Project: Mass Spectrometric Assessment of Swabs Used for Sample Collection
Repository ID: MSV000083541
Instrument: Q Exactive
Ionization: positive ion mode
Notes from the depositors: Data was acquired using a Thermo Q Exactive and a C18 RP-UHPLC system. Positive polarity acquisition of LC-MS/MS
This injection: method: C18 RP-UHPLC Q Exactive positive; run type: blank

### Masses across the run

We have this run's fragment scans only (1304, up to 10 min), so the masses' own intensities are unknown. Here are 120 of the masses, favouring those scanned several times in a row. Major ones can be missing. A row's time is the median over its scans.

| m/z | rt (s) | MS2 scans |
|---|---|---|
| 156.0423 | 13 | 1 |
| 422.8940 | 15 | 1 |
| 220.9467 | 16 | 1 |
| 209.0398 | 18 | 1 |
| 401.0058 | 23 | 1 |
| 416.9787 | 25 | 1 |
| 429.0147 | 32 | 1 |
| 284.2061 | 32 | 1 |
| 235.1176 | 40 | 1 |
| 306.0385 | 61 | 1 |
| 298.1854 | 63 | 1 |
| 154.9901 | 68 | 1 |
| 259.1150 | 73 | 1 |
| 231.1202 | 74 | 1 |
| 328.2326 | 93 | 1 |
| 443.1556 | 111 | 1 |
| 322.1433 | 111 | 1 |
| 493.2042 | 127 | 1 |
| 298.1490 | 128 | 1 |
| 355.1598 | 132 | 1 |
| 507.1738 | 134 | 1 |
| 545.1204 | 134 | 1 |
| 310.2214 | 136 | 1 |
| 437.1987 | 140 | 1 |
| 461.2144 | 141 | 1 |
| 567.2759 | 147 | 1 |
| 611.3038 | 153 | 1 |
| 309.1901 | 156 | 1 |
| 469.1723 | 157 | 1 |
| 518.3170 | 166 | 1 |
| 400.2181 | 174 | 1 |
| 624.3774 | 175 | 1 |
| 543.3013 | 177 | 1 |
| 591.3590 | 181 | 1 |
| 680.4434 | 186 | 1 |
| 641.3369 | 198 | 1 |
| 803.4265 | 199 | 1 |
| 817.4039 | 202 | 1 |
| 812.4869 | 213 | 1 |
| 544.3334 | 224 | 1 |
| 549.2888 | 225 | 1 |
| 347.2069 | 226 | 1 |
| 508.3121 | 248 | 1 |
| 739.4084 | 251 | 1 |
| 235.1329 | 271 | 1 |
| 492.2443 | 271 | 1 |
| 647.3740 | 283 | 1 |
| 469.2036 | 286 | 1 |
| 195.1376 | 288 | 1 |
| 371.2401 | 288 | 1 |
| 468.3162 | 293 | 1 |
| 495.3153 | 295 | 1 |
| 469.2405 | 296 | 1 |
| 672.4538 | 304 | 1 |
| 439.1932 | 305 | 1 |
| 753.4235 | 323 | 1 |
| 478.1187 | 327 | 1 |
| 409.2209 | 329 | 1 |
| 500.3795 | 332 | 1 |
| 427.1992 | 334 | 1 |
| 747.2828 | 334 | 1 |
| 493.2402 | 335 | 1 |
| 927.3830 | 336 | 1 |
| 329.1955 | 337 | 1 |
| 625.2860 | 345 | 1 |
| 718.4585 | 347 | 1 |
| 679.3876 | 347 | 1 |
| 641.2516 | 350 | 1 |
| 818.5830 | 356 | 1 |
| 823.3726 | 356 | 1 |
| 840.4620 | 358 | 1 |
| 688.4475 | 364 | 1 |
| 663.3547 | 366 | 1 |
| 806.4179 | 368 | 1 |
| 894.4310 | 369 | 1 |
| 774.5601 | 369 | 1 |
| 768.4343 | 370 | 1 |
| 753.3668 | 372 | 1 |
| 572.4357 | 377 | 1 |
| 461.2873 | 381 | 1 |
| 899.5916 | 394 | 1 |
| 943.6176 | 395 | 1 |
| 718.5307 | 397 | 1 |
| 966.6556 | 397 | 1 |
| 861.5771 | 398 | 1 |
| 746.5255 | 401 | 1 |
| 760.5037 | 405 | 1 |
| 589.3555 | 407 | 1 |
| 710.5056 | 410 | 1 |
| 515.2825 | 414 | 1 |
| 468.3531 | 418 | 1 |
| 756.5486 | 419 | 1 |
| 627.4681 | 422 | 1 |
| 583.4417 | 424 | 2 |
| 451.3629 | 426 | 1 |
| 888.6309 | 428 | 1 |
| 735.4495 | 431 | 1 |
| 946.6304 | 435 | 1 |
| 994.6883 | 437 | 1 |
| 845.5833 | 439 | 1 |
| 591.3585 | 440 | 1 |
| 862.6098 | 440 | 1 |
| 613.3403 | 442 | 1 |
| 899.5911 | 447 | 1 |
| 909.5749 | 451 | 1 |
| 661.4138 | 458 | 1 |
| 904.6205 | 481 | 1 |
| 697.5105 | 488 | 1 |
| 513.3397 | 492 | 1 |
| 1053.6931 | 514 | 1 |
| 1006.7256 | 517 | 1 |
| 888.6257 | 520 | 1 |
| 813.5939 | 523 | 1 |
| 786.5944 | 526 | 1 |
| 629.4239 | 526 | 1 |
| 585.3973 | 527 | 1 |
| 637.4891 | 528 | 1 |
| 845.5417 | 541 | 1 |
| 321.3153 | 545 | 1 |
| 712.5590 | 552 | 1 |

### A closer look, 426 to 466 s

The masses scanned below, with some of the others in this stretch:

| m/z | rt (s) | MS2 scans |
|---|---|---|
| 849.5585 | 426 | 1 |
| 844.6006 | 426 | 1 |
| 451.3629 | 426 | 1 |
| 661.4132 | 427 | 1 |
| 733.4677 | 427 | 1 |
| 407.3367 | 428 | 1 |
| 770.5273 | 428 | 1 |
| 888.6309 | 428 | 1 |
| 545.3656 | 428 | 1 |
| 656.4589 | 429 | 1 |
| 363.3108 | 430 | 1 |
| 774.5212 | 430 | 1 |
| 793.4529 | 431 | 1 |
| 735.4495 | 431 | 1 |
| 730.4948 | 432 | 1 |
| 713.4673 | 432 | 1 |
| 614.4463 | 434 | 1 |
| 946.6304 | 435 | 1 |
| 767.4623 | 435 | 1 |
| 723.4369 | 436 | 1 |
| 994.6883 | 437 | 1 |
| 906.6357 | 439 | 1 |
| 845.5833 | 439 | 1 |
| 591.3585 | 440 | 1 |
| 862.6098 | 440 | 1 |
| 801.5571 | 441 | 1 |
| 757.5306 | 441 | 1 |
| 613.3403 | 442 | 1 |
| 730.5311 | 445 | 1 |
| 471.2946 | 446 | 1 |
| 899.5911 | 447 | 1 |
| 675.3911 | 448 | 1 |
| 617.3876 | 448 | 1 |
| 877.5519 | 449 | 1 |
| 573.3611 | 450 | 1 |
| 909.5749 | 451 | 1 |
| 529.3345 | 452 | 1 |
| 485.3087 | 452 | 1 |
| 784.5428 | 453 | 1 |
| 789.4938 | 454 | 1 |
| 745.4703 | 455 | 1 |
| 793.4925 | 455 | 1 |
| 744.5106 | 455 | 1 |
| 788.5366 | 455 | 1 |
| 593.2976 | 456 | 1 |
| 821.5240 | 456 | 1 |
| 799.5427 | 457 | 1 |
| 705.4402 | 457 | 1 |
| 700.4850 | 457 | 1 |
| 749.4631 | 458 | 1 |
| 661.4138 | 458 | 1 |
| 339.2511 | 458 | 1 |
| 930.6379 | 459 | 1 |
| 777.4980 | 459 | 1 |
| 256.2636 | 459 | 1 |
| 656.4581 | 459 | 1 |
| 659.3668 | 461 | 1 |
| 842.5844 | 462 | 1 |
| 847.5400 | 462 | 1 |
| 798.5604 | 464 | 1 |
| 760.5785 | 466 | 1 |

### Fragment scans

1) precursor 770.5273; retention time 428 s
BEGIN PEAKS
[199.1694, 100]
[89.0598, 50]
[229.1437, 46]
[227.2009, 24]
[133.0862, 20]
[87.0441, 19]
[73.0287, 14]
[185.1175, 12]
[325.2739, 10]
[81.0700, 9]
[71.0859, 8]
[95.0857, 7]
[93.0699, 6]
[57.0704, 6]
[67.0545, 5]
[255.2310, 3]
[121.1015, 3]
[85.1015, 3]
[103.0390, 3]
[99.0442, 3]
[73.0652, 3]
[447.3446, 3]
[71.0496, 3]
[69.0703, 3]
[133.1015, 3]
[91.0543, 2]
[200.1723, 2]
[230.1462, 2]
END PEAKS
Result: By mass alone: 95.0857 C7H11+, 93.0699 C7H9+, 89.0598 C4H9O2+, 87.0441 C4H7O2+, 81.0700 C6H9+, 73.0287 C3H5O2+, 71.0859 C5H11+, 67.0545 C5H7+, 57.0704 C4H9+. Commonly read as 89.0598 (polyethylene glycol unit), though other structures fit.

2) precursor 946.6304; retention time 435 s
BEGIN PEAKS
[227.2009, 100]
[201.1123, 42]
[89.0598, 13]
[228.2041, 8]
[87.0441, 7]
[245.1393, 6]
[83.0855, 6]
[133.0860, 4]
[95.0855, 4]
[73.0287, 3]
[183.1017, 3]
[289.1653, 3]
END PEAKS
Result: By mass alone: 89.0598 C4H9O2+, 87.0441 C4H7O2+, 83.0855 C6H11+.

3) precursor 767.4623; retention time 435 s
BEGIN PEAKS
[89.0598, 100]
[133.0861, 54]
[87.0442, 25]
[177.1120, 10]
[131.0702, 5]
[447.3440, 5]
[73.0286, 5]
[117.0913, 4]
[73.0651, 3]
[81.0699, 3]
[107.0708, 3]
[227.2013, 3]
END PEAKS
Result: [M+H]+ of C34H70O18; best candidate, uncertain: HO-PEG17-OH, OCCOCCOCCOCCOCCOCCOCCOCCOCCOCCOCCOCCOCCOCCOCCOCCOCCO. Class: Organooxygen compounds.
Fragment ions: 73.0286 = C3H5O2+; 87.0442 = C4H7O2+; 89.0598 = C4H9O2+; 131.0702 = C6H11O3+
Possible structures for C34H70O18 [M+H]+ (probability): HO-PEG17-OH, OCCOCCOCCOCCOCCOCCOCCOCCOCCOCCOCCOCCOCCOCCOCCOCCOCCO, p=0.50; not listed, p=0.50

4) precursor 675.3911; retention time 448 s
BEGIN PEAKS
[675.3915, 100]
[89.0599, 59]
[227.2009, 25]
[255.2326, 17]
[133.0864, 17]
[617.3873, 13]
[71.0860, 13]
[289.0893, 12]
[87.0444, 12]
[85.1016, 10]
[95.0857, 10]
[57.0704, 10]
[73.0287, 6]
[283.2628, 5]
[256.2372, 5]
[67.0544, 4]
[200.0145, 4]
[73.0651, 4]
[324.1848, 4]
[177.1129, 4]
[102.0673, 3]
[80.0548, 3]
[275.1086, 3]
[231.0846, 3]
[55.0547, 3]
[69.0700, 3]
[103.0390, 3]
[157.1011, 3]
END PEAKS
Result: Ranked ion formulas (unconfirmed): C29H59N2O15+ 0.11. By mass alone: 95.0857 C7H11+, 89.0599 C4H9O2+, 87.0444 C4H7O2+, 85.1016 C6H13+, 73.0651 C4H9O+, 73.0287 C3H5O2+, 71.0860 C5H11+, 67.0544 C5H7+, 57.0704 C4H9+. Commonly read as 89.0599 (polyethylene glycol unit), though other structures fit.

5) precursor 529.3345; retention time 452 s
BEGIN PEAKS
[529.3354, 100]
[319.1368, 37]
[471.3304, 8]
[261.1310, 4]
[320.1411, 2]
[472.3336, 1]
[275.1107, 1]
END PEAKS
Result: Likely formula C26H50O9 ([M+Na]+, ion C26H50NaO9+). A better scan would help confirm this.
Fragment ions: 261.1310 = C10H22NaO6+; 319.1368 = C12H24NaO8+; 529.3354 = C26H50NaO9+ precursor
Possible structures for C26H50O9 [M+Na]+ (probability): CCCCCCCCCCCCCC(=O)OCCOCCOCCOCCOCCOCC(=O)O (in silico), p=0.17; not listed, p=0.83

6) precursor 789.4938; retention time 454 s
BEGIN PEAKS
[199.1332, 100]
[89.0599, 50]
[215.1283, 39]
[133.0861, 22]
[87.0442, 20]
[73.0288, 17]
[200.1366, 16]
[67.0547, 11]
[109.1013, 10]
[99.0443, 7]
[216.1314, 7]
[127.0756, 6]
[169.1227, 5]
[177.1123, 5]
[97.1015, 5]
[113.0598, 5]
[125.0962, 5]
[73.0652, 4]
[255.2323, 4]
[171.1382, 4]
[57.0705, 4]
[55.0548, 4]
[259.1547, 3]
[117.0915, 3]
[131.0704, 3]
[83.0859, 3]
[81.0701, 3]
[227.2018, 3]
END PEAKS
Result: Likely formula C39H74O14 ([M+Na]+, ion C39H74NaO14+). Another ion of the same compound would help confirm this.
Fragment ions: 67.0547 = C5H7+; 73.0288 = C3H5O2+; 73.0652 = C4H9O+; 87.0442 = C4H7O2+; 89.0599 = C4H9O2+; 97.1015 = C7H13+; 99.0443 = C5H7O2+; 109.1013 = C8H13+; 113.0598 = C6H9O2+; 125.0962 = C8H13O+; 127.0756 = C7H11O2+; 169.1227 = C10H17O2+; 171.1382 = C10H19O2+; 199.1332 = C11H19O3+; 215.1283 = C11H19O4+; 255.2323 = C16H31O2+

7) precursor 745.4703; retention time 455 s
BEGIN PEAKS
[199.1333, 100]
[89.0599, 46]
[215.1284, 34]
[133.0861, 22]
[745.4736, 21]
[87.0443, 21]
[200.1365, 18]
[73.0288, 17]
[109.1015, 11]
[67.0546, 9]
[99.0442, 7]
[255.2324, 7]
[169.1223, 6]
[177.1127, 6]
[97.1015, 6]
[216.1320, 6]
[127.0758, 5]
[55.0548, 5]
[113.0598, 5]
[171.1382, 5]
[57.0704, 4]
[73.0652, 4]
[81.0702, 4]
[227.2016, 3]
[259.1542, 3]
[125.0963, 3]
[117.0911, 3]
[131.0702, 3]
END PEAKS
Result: Likely formula C37H70O13 ([M+Na]+, ion C37H70NaO13+). Another ion of the same compound would help confirm this.
Fragment ions: 55.0548 = C4H7+; 57.0704 = C4H9+; 67.0546 = C5H7+; 73.0288 = C3H5O2+; 87.0443 = C4H7O2+; 89.0599 = C4H9O2+; 97.1015 = C7H13+; 99.0442 = C5H7O2+; 109.1015 = C8H13+; 113.0598 = C6H9O2+; 127.0758 = C7H11O2+; 169.1223 = C10H17O2+; 171.1382 = C10H19O2+; 199.1333 = C11H19O3+; 215.1284 = C11H19O4+; 255.2324 = C16H31O2+; 745.4736 = C37H70NaO13+ precursor

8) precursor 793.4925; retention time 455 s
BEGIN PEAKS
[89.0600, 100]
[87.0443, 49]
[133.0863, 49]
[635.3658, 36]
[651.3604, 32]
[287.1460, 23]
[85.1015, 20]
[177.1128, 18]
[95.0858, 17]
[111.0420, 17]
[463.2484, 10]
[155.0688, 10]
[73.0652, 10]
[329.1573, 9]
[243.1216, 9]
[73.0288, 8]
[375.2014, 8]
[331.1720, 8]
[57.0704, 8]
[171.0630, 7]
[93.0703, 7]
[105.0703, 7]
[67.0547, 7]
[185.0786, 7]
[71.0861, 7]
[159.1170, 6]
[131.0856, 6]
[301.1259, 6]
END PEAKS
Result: Likely formula C38H74O15 ([M+Na]+, ion C38H74NaO15+). Another ion of the same compound would help confirm this.
Fragment ions: 57.0704 = C4H9+; 67.0547 = C5H7+; 71.0861 = C5H11+; 73.0288 = C3H5O2+; 73.0652 = C4H9O+; 85.1015 = C6H13+; 87.0443 = C4H7O2+; 89.0600 = C4H9O2+; 93.0703 = C7H9+; 95.0858 = C7H11+; 105.0703 = C8H9+; 111.0420 = C4H8NaO2+; 131.0856 = C10H11+; 155.0688 = C6H12NaO3+; 159.1170 = C12H15+; 171.0630 = C6H12NaO4+; 185.0786 = C7H14NaO4+; 243.1216 = C10H20NaO5+; 287.1460 = C12H24NaO6+; 301.1259 = C12H22NaO7+; 329.1573 = C14H26NaO7+; 331.1720 = C14H28NaO7+; 375.2014 = C18H31O8+

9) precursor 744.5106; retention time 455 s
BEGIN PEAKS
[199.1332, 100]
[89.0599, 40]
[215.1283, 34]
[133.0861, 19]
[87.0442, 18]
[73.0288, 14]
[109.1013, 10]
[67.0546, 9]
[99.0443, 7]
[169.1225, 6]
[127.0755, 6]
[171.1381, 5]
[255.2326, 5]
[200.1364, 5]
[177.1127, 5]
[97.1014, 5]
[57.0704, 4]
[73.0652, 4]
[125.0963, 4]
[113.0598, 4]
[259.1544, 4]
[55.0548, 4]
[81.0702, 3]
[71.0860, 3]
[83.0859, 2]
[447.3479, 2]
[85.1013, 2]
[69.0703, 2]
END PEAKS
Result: Likely formula C36H70O14 ([M+NH4]+, ion C36H74NO14+).
Fragment ions: 57.0704 = C4H9+; 67.0546 = C5H7+; 73.0288 = C3H5O2+; 73.0652 = C4H9O+; 87.0442 = C4H7O2+; 89.0599 = C4H9O2+; 97.1014 = C7H13+; 99.0443 = C5H7O2+; 109.1013 = C8H13+; 125.0963 = C8H13O+; 127.0755 = C7H11O2+; 169.1225 = C10H17O2+; 171.1381 = C10H19O2+; 199.1332 = C11H19O3+; 215.1283 = C11H19O4+; 255.2326 = C16H31O2+

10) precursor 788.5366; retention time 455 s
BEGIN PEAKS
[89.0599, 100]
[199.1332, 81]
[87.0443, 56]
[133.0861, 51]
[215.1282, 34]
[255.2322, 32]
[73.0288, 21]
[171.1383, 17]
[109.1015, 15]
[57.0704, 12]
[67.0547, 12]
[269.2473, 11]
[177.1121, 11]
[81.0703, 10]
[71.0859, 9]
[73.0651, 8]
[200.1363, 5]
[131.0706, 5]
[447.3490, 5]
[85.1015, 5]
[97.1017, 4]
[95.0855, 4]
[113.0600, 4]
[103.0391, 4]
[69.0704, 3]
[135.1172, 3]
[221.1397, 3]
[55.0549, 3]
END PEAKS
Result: Elutes with scan 8, and the two masses fit one molecule, C38H74O15, as [M+Na]+ there and [M+NH4]+ here. So this ion is probably C38H78NO15+.
Fragment ions: 57.0704 = C4H9+; 67.0547 = C5H7+; 71.0859 = C5H11+; 73.0288 = C3H5O2+; 73.0651 = C4H9O+; 81.0703 = C6H9+; 85.1015 = C6H13+; 87.0443 = C4H7O2+; 89.0599 = C4H9O2+; 95.0855 = C7H11+; 97.1017 = C7H13+; 109.1015 = C8H13+; 113.0600 = C6H9O2+; 131.0706 = C6H11O3+; 171.1383 = C10H19O2+; 199.1332 = C11H19O3+; 215.1282 = C11H19O4+; 255.2322 = C16H31O2+; 269.2473 = C17H33O2+

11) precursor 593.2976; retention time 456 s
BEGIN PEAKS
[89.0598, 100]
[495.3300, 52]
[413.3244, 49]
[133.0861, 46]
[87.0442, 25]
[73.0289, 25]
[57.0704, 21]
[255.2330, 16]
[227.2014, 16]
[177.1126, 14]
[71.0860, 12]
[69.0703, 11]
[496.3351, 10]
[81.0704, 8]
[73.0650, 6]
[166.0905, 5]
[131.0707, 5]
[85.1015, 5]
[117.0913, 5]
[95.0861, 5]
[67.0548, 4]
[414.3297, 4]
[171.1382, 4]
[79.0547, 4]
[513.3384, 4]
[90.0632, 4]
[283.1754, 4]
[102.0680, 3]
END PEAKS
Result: By mass alone: 131.0707 C6H11O3+, 89.0598 C4H9O2+, 87.0442 C4H7O2+, 81.0704 C6H9+, 73.0650 C4H9O+, 73.0289 C3H5O2+, 71.0860 C5H11+, 69.0703 C5H9+, 57.0704 C4H9+. Commonly read as 89.0598 (polyethylene glycol unit), though other structures fit.

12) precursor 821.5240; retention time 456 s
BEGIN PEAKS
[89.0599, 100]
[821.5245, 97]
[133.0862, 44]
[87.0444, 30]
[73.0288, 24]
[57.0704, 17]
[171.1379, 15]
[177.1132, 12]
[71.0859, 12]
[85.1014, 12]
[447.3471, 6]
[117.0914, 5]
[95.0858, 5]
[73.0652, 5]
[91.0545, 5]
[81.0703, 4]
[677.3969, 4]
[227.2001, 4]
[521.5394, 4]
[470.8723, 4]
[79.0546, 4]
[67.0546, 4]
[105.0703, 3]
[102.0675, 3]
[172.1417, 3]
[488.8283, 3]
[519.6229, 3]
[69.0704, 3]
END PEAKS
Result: Tentatively CCCCCCCC(=O)OCCOCCOCCOCCOCCOCCOCCOCCOCCOCCOCCOCCOC(=O)CCCCCCC or a related isomer (C40H78O15, [M+Na]+). Another ion of the same compound would help confirm this.
Fragment ions: 57.0704 = C4H9+; 71.0859 = C5H11+; 73.0288 = C3H5O2+; 73.0652 = C4H9O+; 81.0703 = C6H9+; 85.1014 = C6H13+; 87.0444 = C4H7O2+; 89.0599 = C4H9O2+; 91.0545 = C7H7+; 95.0858 = C7H11+; 117.0914 = C6H13O2+; 171.1379 = C10H19O2+; 447.3471 = C28H47O4+; 821.5245 = C40H78NaO15+ precursor

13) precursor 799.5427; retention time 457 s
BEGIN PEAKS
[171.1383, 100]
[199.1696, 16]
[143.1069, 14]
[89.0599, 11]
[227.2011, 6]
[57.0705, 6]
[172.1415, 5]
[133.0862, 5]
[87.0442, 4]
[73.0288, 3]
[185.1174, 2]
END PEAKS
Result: Comes out with scan 12, and the two masses fit one molecule, C40H78O15, as [M+Na]+ there and [M+H]+ here. The ion is then C40H79O15+.
Fragment ions: 57.0705 = C4H9+; 89.0599 = C4H9O2+; 143.1069 = C8H15O2+; 171.1383 = C10H19O2+; 199.1696 = C12H23O2+; 227.2011 = C14H27O2+

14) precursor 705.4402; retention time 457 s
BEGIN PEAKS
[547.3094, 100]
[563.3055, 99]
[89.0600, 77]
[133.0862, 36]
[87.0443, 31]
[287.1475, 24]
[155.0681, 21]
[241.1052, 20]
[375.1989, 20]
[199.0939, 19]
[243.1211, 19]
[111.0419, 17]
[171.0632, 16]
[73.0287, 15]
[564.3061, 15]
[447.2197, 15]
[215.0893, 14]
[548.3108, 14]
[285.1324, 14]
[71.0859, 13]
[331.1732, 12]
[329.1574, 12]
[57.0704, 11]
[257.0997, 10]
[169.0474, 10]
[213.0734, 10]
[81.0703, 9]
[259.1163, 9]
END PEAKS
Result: Likely formula C34H66O13 ([M+Na]+, ion C34H66NaO13+).
Fragment ions: 57.0704 = C4H9+; 71.0859 = C5H11+; 73.0287 = C3H5O2+; 81.0703 = C6H9+; 87.0443 = C4H7O2+; 89.0600 = C4H9O2+; 111.0419 = C4H8NaO2+; 155.0681 = C6H12NaO3+; 169.0474 = C6H10NaO4+; 171.0632 = C6H12NaO4+; 199.0939 = C8H16NaO4+; 213.0734 = C8H14NaO5+; 215.0893 = C8H16NaO5+; 241.1052 = C10H18NaO5+; 243.1211 = C10H20NaO5+; 257.0997 = C10H18NaO6+; 259.1163 = C10H20NaO6+; 285.1324 = C12H22NaO6+; 287.1475 = C12H24NaO6+; 329.1574 = C14H26NaO7+; 331.1732 = C14H28NaO7+; 375.1989 = C16H32NaO8+; 447.2197 = C19H36NaO10+; 547.3094 = C25H48NaO11+; 563.3055 = C25H48NaO12+
Possible structures for C34H66O13 [M+Na]+ (probability): CCCCCCCCC1OOC(CCCCCCCC(=O)OCCOCCOCCOCCOCCOCCOCCOCCO)O1 (in silico), p=0.12; C=CCOCCOCCOCCOCCOCCOCCOCCOCCOCCOCCOCCOC(=O)CCCCCCCC, p=0.05; not listed, p=0.83

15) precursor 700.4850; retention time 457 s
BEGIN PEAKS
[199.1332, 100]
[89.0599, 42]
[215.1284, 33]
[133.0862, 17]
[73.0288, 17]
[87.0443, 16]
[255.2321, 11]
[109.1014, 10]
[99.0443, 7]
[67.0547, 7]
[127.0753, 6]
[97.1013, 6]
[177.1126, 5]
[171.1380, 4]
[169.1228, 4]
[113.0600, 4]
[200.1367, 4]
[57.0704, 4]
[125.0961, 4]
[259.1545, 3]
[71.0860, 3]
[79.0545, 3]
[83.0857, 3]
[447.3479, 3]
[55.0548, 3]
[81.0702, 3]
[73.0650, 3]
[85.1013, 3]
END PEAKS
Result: Appears at about the same time as scan 14, and together they fit one molecule, C34H66O13, as [M+Na]+ there and [M+NH4]+ here. That would make the ion C34H70NO13+.
Fragment ions: 67.0547 = C5H7+; 73.0288 = C3H5O2+; 87.0443 = C4H7O2+; 89.0599 = C4H9O2+; 97.1013 = C7H13+; 99.0443 = C5H7O2+; 109.1014 = C8H13+; 113.0600 = C6H9O2+; 127.0753 = C7H11O2+; 169.1228 = C10H17O2+; 171.1380 = C10H19O2+; 199.1332 = C11H19O3+; 215.1284 = C11H19O4+; 255.2321 = C16H31O2+

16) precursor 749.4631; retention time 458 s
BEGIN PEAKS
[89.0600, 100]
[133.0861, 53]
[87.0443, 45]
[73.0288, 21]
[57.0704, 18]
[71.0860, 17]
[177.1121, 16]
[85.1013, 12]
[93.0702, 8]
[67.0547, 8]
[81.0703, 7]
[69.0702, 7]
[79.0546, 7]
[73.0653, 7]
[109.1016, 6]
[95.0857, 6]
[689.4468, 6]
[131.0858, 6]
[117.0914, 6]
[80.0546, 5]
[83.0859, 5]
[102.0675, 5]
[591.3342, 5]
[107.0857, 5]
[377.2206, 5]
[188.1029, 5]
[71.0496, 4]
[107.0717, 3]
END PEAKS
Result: Appears at about the same time as scan 9, and together they fit one molecule, C36H70O14, as [M+NH4]+ there and [M+Na]+ here. The ion is then C36H70NaO14+.
Fragment ions: 57.0704 = C4H9+; 67.0547 = C5H7+; 69.0702 = C5H9+; 71.0860 = C5H11+; 73.0288 = C3H5O2+; 73.0653 = C4H9O+; 79.0546 = C6H7+; 81.0703 = C6H9+; 83.0859 = C6H11+; 85.1013 = C6H13+; 87.0443 = C4H7O2+; 89.0600 = C4H9O2+; 93.0702 = C7H9+; 95.0857 = C7H11+; 107.0857 = C8H11+; 109.1016 = C8H13+; 117.0914 = C6H13O2+; 131.0858 = C10H11+; 591.3342 = C27H52NaO12+; 689.4468 = C34H66NaO12+
Possible structures for C36H70O14 [M+Na]+ (probability): CCCCCCCCC1OOC(CCCCCCCC(=O)OCCOCCOCCOCCOCCOCCOCCOCCOCCO)O1 (in silico), p=0.09; C=CCOCCOCCOCCOCCOCCOCCOCCOCCOCCOCCOCCOCCOC(=O)CCCCCCCC, p=0.03; not listed, p=0.88

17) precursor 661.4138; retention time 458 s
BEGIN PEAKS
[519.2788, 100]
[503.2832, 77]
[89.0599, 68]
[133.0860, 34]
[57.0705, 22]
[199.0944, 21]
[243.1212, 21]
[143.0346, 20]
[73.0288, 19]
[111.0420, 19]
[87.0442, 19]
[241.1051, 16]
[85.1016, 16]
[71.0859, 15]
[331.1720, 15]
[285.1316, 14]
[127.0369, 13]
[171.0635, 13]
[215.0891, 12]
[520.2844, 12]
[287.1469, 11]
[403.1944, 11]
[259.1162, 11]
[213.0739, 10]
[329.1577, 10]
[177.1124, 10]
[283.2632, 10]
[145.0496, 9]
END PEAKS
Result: Best ion formula, uncertain: C32H62NaO12+.
Fragment ions: 57.0705 = C4H9+; 71.0859 = C5H11+; 73.0288 = C3H5O2+; 85.1016 = C6H13+; 87.0442 = C4H7O2+; 89.0599 = C4H9O2+; 111.0420 = C4H8NaO2+; 127.0369 = C4H8NaO3+; 143.0346 = C6H7O4+; 145.0496 = C6H9O4+; 171.0635 = C6H12NaO4+; 199.0944 = C8H16NaO4+; 213.0739 = C8H14NaO5+; 215.0891 = C8H16NaO5+; 241.1051 = C10H18NaO5+; 243.1212 = C10H20NaO5+; 259.1162 = C10H20NaO6+; 283.2632 = C18H35O2+; 285.1316 = C12H22NaO6+; 287.1469 = C12H24NaO6+; 329.1577 = C14H26NaO7+; 331.1720 = C14H28NaO7+; 403.1944 = C17H32NaO9+; 503.2832 = C23H44NaO10+; 519.2788 = C23H44NaO11+
Possible structures for C32H62O12 [M+Na]+ (probability): CCCCCCCCC1OOC(CCCCCCCC(=O)OCCOCCOCCOCCOCCOCCOCCO)O1 (in silico), p=0.10; not listed, p=0.90

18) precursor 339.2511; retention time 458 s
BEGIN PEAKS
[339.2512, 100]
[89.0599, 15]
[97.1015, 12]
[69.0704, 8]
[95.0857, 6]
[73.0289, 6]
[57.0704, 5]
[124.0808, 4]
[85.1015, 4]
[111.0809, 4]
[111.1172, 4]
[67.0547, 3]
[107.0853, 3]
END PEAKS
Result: Likely formula C18H36O4 ([M+Na]+, ion C18H36NaO4+). Another ion of the same compound would help confirm this.
Fragment ions: 57.0704 = C4H9+; 67.0547 = C5H7+; 69.0704 = C5H9+; 73.0289 = C3H5O2+; 85.1015 = C6H13+; 95.0857 = C7H11+; 97.1015 = C7H13+; 107.0853 = C8H11+; 111.0809 = C7H11O+; 111.1172 = C8H15+; 339.2512 = C18H36NaO4+ precursor

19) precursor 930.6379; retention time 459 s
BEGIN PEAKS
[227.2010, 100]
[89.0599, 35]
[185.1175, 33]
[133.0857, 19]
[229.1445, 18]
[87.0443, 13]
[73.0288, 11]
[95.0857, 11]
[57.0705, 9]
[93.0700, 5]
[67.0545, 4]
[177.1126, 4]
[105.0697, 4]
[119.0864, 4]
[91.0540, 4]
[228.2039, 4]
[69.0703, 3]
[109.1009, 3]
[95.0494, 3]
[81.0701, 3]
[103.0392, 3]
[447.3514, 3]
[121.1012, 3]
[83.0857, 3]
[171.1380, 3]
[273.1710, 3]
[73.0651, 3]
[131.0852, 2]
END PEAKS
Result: Likely formula C46H88O17 ([M+NH4]+, ion C46H92NO17+).
Fragment ions: 57.0705 = C4H9+; 67.0545 = C5H7+; 73.0288 = C3H5O2+; 87.0443 = C4H7O2+; 89.0599 = C4H9O2+; 93.0700 = C7H9+; 95.0857 = C7H11+; 185.1175 = C10H17O3+; 227.2010 = C14H27O2+; 229.1445 = C12H21O4+
Possible structures for C46H88O17 [M+NH4]+ (probability): CCCCCCCCCCCC(=O)OCCOCCOCCOCCOCCOCCOCCOCCOCCOCCOCCOCCOC(=O)CCCCCCCCC(=O)O (in silico), p=0.21; not listed, p=0.79

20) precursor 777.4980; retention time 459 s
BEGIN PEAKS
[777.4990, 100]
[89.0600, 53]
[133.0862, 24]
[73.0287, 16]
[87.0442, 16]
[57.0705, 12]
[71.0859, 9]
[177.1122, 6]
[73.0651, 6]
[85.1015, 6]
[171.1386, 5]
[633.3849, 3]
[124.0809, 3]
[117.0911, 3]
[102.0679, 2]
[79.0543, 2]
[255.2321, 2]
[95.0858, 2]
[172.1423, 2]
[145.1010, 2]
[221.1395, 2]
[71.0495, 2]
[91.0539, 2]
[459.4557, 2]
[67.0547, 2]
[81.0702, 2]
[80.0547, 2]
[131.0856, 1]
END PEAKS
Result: Tentatively CCCCCCCC(=O)OCCOCCOCCOCCOCCOCCOCCOCCOCCOCCOCCOC(=O)CCCCCCC or a related isomer (C38H74O14, [M+Na]+). Another ion of the same compound would help confirm this.
Fragment ions: 57.0705 = C4H9+; 71.0859 = C5H11+; 73.0287 = C3H5O2+; 73.0651 = C4H9O+; 79.0543 = C6H7+; 85.1015 = C6H13+; 87.0442 = C4H7O2+; 89.0600 = C4H9O2+; 117.0911 = C6H13O2+; 171.1386 = C10H19O2+; 255.2321 = C16H31O2+; 633.3849 = C30H58NaO12+; 777.4990 = C38H74NaO14+ precursor

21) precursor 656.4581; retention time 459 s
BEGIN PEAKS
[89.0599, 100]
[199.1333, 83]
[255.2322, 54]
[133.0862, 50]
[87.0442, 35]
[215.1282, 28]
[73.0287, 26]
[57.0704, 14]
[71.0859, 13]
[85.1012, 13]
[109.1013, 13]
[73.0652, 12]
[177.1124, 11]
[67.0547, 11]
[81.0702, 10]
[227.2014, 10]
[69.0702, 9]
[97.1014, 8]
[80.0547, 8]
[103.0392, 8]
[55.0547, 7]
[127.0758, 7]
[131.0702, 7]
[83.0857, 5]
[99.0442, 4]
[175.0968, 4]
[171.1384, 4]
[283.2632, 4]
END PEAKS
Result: Likely formula C32H62O12 ([M+NH4]+, ion C32H66NO12+).
Fragment ions: 55.0547 = C4H7+; 57.0704 = C4H9+; 67.0547 = C5H7+; 69.0702 = C5H9+; 71.0859 = C5H11+; 73.0287 = C3H5O2+; 73.0652 = C4H9O+; 81.0702 = C6H9+; 83.0857 = C6H11+; 85.1012 = C6H13+; 87.0442 = C4H7O2+; 89.0599 = C4H9O2+; 97.1014 = C7H13+; 99.0442 = C5H7O2+; 103.0392 = C4H7O3+; 109.1013 = C8H13+; 127.0758 = C7H11O2+; 131.0702 = C6H11O3+; 175.0968 = C8H15O4+; 199.1333 = C11H19O3+; 215.1282 = C11H19O4+; 227.2014 = C14H27O2+; 255.2322 = C16H31O2+

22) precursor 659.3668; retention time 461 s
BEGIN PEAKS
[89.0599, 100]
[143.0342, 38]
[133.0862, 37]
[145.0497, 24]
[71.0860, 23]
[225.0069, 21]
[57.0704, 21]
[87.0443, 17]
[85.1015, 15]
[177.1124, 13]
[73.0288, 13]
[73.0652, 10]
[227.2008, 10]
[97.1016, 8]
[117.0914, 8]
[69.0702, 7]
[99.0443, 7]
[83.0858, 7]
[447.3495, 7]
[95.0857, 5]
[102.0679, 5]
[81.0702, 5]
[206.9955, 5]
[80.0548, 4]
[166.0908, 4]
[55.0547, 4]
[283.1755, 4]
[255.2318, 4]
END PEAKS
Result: Ranked ion formulas (unconfirmed): C32H56N2O10P+ 0.14. By mass alone: 145.0497 C6H9O4+, 143.0342 C6H7O4+, 117.0914 C6H13O2+, 99.0443 C5H7O2+, 97.1016 C7H13+, 95.0857 C7H11+, 89.0599 C4H9O2+, 87.0443 C4H7O2+, 85.1015 C6H13+, 83.0858 C6H11+, 73.0652 C4H9O+, 73.0288 C3H5O2+, 71.0860 C5H11+, 69.0702 C5H9+, 57.0704 C4H9+. Commonly read as 89.0599 (polyethylene glycol unit), though other structures fit.

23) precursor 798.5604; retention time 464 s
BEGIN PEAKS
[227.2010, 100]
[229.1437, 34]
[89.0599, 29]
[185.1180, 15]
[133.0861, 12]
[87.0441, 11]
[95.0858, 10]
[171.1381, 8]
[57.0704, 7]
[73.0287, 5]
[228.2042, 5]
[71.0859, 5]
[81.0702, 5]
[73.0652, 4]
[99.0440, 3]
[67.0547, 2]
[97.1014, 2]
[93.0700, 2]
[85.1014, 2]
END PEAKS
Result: Likely formula C40H76O14 ([M+NH4]+, ion C40H80NO14+).
Fragment ions: 57.0704 = C4H9+; 71.0859 = C5H11+; 73.0287 = C3H5O2+; 73.0652 = C4H9O+; 81.0702 = C6H9+; 87.0441 = C4H7O2+; 89.0599 = C4H9O2+; 95.0858 = C7H11+; 171.1381 = C10H19O2+; 185.1180 = C10H17O3+; 227.2010 = C14H27O2+; 229.1437 = C12H21O4+
Possible structures for C40H76O14 [M+NH4]+ (probability): CCCCCCCCCCCC(=O)OCCOCCOCCOCCOCCOCCOCCOCCOCCOC(=O)CCCCCCCCC(=O)O (in silico), p=0.15; not listed, p=0.85

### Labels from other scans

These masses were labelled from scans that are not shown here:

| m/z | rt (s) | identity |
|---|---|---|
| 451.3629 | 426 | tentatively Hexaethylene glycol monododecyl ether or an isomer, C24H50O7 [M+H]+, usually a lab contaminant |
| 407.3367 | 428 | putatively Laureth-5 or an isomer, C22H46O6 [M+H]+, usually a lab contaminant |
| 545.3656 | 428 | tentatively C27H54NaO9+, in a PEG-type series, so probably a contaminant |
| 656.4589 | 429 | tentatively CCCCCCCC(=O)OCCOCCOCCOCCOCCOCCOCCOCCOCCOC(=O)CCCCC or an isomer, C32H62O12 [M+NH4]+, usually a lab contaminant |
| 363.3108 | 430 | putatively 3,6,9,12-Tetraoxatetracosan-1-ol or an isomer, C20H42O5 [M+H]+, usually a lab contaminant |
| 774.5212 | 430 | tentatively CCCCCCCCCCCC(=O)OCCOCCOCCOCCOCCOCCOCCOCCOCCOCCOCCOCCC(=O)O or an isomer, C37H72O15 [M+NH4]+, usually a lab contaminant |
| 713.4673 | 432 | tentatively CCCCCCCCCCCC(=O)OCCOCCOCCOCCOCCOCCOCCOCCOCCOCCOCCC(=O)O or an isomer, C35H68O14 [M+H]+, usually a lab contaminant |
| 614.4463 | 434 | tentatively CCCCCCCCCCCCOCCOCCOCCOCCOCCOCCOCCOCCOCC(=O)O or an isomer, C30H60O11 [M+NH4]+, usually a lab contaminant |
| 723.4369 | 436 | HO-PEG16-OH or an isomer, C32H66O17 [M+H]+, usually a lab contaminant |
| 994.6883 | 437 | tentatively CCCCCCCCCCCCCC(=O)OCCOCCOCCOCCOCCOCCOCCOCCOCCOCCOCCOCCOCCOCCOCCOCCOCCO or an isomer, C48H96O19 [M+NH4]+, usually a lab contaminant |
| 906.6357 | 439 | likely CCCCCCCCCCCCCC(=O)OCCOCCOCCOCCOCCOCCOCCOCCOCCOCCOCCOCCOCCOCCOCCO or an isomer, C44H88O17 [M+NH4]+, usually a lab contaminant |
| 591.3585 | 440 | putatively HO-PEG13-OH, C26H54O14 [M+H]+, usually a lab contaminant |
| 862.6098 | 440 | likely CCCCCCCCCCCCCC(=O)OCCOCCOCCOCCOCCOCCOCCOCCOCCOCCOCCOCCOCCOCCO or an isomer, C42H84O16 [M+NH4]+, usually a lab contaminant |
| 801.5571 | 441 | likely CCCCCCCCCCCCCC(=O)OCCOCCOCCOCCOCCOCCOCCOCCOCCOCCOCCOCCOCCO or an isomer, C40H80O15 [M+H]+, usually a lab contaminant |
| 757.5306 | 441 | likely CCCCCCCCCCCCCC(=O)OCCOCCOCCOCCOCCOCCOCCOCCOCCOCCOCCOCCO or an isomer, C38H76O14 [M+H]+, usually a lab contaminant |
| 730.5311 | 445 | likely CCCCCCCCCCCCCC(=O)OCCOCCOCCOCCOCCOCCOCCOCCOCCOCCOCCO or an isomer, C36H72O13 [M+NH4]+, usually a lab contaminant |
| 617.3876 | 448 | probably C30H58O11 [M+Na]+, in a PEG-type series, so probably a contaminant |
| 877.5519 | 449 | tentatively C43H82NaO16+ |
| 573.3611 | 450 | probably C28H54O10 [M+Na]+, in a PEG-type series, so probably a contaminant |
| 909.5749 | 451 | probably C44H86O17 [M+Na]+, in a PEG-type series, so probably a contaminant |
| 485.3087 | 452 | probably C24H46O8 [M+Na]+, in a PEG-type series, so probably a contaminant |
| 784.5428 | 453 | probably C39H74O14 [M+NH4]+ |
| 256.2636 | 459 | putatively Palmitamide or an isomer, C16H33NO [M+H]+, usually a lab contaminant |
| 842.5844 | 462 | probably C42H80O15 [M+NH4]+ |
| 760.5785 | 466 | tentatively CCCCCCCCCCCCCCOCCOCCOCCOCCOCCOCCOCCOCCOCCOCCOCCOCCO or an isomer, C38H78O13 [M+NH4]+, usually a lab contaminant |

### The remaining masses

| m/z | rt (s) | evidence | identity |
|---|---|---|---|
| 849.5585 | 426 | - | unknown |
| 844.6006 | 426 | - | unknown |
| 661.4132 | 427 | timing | probably [M+Na]+ of the molecule that gives 656.4589 (C32H62O12), usually a lab contaminant |
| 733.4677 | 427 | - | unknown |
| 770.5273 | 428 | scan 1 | unknown |
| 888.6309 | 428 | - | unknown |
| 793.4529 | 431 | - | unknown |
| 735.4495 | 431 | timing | probably [M+Na]+ of the molecule that gives 713.4673 (C35H68O14), usually a lab contaminant |
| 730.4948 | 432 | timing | probably [M+NH4]+ of the molecule that gives 713.4673 (C35H68O14), usually a lab contaminant |
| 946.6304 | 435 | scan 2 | unknown |
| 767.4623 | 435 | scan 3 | tentatively HO-PEG17-OH, C34H70O18 [M+H]+, usually a lab contaminant |
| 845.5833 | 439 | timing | probably [M+H]+ of the molecule that gives 862.6098 (C42H84O16), usually a lab contaminant |
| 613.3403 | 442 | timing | probably [M+Na]+ of the molecule that gives 591.3585 (putatively HO-PEG13-OH), usually a lab contaminant |
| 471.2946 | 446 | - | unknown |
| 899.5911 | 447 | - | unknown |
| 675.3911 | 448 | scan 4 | unknown |
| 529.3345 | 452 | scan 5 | probably C26H50O9 [M+Na]+, in a PEG-type series, so probably a contaminant |
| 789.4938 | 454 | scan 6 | probably C39H74O14 [M+Na]+ |
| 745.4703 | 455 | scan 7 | probably C37H70O13 [M+Na]+ |
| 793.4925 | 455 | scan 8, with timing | probably [M+Na]+ of the molecule that gives 788.5366 (C38H74O15) |
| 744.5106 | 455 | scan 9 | probably C36H70O14 [M+NH4]+ |
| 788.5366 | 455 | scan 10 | probably C38H74O15 [M+NH4]+ |
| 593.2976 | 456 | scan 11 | unknown |
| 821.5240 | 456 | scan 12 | tentatively CCCCCCCC(=O)OCCOCCOCCOCCOCCOCCOCCOCCOCCOCCOCCOCCOC(=O)CCCCCCC or an isomer, C40H78O15 [M+Na]+, usually a lab contaminant |
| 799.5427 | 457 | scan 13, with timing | probably [M+H]+ of the molecule that gives 821.5240 (C40H78O15), usually a lab contaminant |
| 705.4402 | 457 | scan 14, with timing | probably [M+Na]+ of the molecule that gives 700.4850 (C34H66O13) |
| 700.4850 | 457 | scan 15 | probably C34H66O13 [M+NH4]+ |
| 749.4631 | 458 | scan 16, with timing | probably [M+Na]+ of the molecule that gives 744.5106 (C36H70O14) |
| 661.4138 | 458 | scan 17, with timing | probably [M+Na]+ of the molecule that gives 656.4581 (C32H62O12) |
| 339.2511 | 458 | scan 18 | probably C18H36O4 [M+Na]+ |
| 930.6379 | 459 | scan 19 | probably C46H88O17 [M+NH4]+ |
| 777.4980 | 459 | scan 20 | tentatively CCCCCCCC(=O)OCCOCCOCCOCCOCCOCCOCCOCCOCCOCCOCCOC(=O)CCCCCCC or an isomer, C38H74O14 [M+Na]+, usually a lab contaminant |
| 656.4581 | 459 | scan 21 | probably C32H62O12 [M+NH4]+ |
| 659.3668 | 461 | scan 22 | unknown |
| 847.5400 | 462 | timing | probably [M+Na]+ of the molecule that gives 842.5844 (C42H80O15) |
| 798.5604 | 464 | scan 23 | probably C40H76O14 [M+NH4]+ |

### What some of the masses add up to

- At 429 s, 2 masses probably come from one molecule, tentatively CCCCCCCC(=O)OCCOCCOCCOCCOCCOCCOCCOCCOCCOC(=O)CCCCC or an isomer (C32H62O12), usually a lab contaminant: 656.4589 [M+NH4]+ and 661.4132 [M+Na]+.
- At 432 s, 3 masses probably come from one molecule, tentatively CCCCCCCCCCCC(=O)OCCOCCOCCOCCOCCOCCOCCOCCOCCOCCOCCC(=O)O or an isomer (C35H68O14), usually a lab contaminant: 713.4673 [M+H]+, 735.4495 [M+Na]+ and 730.4948 [M+NH4]+.
- At 440 s, 2 masses probably come from one molecule, putatively HO-PEG13-OH (C26H54O14), usually a lab contaminant: 591.3585 [M+H]+ and 613.3403 [M+Na]+.
- At 440 s, 2 masses probably come from one molecule, likely CCCCCCCCCCCCCC(=O)OCCOCCOCCOCCOCCOCCOCCOCCOCCOCCOCCOCCOCCOCCO or an isomer (C42H84O16), usually a lab contaminant: 862.6098 [M+NH4]+ and 845.5833 [M+H]+.
- At 455 s, 2 masses probably come from one molecule, C36H70O14: 744.5106 [M+NH4]+ and 749.4631 [M+Na]+.
- At 455 s, 2 masses probably come from one molecule, C38H74O15: 788.5366 [M+NH4]+ and 793.4925 [M+Na]+.
- At 456 s, 2 masses probably come from one molecule, tentatively CCCCCCCC(=O)OCCOCCOCCOCCOCCOCCOCCOCCOCCOCCOCCOCCOC(=O)CCCCCCC or an isomer (C40H78O15), usually a lab contaminant: 821.5240 [M+Na]+ and 799.5427 [M+H]+.
- At 457 s, 2 masses probably come from one molecule, C34H66O13: 700.4850 [M+NH4]+ and 705.4402 [M+Na]+.
- At 459 s, 2 masses probably come from one molecule, C32H62O12: 656.4581 [M+NH4]+ and 661.4138 [M+Na]+.
- At 462 s, 2 masses probably come from one molecule, C42H80O15: 842.5844 [M+NH4]+ and 847.5400 [M+Na]+.